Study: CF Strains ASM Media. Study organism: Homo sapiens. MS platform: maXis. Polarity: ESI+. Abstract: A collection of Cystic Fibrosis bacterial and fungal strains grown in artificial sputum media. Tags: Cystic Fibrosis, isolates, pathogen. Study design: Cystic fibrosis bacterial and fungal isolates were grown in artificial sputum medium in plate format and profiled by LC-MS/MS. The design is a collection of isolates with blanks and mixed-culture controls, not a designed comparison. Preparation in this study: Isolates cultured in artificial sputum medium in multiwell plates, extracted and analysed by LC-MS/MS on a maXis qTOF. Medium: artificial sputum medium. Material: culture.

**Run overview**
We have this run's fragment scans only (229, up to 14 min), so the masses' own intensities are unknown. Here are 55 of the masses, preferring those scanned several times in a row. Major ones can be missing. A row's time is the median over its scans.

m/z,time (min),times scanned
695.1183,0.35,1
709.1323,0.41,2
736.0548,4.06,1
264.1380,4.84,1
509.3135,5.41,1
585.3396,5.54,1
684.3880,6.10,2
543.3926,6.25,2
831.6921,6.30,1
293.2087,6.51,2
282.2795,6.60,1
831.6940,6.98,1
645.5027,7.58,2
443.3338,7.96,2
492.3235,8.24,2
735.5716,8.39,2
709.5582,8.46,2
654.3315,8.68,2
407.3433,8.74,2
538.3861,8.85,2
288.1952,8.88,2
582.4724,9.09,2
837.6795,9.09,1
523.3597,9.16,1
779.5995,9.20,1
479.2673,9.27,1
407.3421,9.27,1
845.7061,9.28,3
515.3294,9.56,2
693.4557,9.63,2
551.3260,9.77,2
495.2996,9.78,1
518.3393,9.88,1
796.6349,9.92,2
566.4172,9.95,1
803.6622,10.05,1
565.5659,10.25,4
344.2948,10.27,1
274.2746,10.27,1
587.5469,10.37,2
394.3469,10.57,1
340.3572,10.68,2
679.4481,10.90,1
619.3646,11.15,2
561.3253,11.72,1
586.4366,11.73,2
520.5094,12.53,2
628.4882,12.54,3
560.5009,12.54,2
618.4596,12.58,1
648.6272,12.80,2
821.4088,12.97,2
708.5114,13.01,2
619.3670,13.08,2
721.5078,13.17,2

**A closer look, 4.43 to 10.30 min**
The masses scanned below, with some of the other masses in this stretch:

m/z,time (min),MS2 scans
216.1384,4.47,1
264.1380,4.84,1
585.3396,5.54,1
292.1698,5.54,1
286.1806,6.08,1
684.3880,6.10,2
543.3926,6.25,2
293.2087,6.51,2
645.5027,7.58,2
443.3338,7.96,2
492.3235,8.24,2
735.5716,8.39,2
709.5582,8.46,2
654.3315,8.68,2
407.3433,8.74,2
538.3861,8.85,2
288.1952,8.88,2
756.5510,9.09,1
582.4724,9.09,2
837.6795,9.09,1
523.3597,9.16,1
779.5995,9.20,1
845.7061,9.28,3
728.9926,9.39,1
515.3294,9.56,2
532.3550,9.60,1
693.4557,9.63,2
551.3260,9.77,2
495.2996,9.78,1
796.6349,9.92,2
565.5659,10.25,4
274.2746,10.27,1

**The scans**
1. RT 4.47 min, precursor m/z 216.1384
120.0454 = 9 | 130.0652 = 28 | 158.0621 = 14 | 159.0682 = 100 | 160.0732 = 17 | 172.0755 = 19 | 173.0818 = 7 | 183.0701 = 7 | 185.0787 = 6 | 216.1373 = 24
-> Ion C14H18NO+, likely [M+H]+ of C14H17NO; structure open. A better scan would help confirm this. Confidence 0.83.
Fragment ions:
120.0454 = C7H6NO+ (C7H12 lost)
130.0652 = C9H8N+ (C5H10O lost)
172.0755 = C11H10NO+ (C3H8 lost)
216.1373 = C14H18NO+ precursor

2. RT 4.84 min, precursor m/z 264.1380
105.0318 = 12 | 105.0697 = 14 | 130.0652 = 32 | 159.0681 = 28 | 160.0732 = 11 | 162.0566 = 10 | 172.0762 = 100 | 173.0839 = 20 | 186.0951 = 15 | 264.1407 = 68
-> Ion formula probably C18H18NO+. Confidence 0.60.
Fragment ions:
105.0697 = C8H9+ (C10H9NO lost)
130.0652 = C9H8N+ (C9H10O lost)
172.0762 = C11H10NO+ (C7H8 lost)
264.1407 = C18H18NO+ precursor

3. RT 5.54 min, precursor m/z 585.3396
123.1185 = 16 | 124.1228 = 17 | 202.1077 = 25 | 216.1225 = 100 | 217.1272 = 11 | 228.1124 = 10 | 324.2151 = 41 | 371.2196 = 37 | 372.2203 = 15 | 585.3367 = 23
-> Unknown.

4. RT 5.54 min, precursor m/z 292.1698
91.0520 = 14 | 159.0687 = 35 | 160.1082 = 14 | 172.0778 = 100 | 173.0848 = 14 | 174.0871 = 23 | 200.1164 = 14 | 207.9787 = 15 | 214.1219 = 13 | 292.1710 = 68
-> Ion formula probably C20H22NO+. Some main peaks are unassigned, so the spectrum may be mixed.

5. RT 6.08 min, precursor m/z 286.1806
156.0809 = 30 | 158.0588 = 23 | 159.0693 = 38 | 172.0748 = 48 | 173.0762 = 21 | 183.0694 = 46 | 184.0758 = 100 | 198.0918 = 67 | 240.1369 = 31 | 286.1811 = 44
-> Tentative formulas, best first: C18H24NO2+, score 0.77. The first would be C18H23NO2 as [M+H]+. Under C18H24NO2+: assigned product ions: 240.1369 C16H18NO+, 198.0918 C13H12NO+, 184.0758 C12H10NO+, 172.0748 C11H10NO+, 158.0588 C10H8NO+, 156.0809 C11H10N+.

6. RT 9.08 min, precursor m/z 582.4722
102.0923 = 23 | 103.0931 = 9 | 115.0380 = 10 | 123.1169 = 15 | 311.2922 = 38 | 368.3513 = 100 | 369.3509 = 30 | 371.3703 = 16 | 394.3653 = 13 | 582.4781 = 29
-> Fragments with one fitting formula: 123.1169 C9H15+, 102.0923 C5H12NO+.

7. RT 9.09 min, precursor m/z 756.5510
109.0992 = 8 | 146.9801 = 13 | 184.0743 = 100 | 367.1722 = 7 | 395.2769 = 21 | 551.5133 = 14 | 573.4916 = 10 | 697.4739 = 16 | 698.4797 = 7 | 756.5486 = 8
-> Ion C42H79NO8P+, likely [M+H]+ of C42H78NO8P; structure open. Confidence 0.75.
Fragment ions:
395.2769 = C23H39O5+
756.5486 = C42H79NO8P+ precursor

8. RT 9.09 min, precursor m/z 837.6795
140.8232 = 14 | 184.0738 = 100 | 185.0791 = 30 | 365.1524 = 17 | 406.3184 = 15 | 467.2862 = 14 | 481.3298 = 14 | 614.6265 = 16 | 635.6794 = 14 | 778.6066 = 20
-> Precursor loses C3H9N to 778.6066.

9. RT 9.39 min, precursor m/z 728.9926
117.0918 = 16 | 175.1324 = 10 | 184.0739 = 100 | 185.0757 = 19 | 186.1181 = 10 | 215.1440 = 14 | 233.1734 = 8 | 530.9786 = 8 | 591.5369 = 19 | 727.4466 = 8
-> Fragments with one fitting formula: 117.0918 C6H13O2+.

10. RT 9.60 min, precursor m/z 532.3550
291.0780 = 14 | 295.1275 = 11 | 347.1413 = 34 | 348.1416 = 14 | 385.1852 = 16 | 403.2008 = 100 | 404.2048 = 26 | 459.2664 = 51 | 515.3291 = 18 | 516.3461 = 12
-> The ion is C33H46N3O3+. Confidence 0.91.
Fragment ions:
347.1413 = C21H19N2O3+ (C12H27N lost)
403.2008 = C25H27N2O3+ (C8H19N lost)
459.2664 = C29H35N2O3+ (C4H11N lost)
515.3291 = C33H43N2O3+ (NH3 lost)

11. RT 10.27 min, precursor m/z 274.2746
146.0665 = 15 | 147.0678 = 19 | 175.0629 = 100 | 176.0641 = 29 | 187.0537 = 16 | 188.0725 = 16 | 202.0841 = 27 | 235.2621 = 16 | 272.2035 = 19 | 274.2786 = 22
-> Ion formula probably C16H36NO2+. Some main peaks are unassigned, so the spectrum may be mixed.

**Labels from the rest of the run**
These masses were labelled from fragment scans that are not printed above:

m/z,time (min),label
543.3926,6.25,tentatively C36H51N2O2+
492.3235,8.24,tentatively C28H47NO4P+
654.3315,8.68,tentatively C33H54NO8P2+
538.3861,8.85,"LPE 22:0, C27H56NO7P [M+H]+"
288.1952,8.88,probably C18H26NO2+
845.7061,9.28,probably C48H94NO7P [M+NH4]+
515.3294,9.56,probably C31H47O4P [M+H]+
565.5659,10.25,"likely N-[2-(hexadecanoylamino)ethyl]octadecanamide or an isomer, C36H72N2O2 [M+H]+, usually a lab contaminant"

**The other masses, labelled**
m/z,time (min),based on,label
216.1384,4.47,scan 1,probably C14H17NO [M+H]+
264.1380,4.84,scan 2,tentatively C18H18NO+
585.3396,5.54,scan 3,unlabelled
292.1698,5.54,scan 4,tentatively C20H22NO+ (the spectrum may be mixed)
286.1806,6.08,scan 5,unlabelled
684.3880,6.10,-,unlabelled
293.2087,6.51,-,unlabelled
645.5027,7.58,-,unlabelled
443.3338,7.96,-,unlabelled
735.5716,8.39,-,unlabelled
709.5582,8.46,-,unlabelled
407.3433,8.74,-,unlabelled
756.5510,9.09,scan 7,probably C42H78NO8P [M+H]+
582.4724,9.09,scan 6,unlabelled
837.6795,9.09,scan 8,unlabelled
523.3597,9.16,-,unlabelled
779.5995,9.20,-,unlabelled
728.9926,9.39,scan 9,unlabelled
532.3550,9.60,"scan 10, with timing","C33H46N3O3+, though it may just be [M+NH4]+ of the molecule that gives 515.3294 (C31H47O4P)"
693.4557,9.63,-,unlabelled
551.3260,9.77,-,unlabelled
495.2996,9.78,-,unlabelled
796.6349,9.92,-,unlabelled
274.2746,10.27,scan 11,tentatively C16H36NO2+ (the spectrum may be mixed)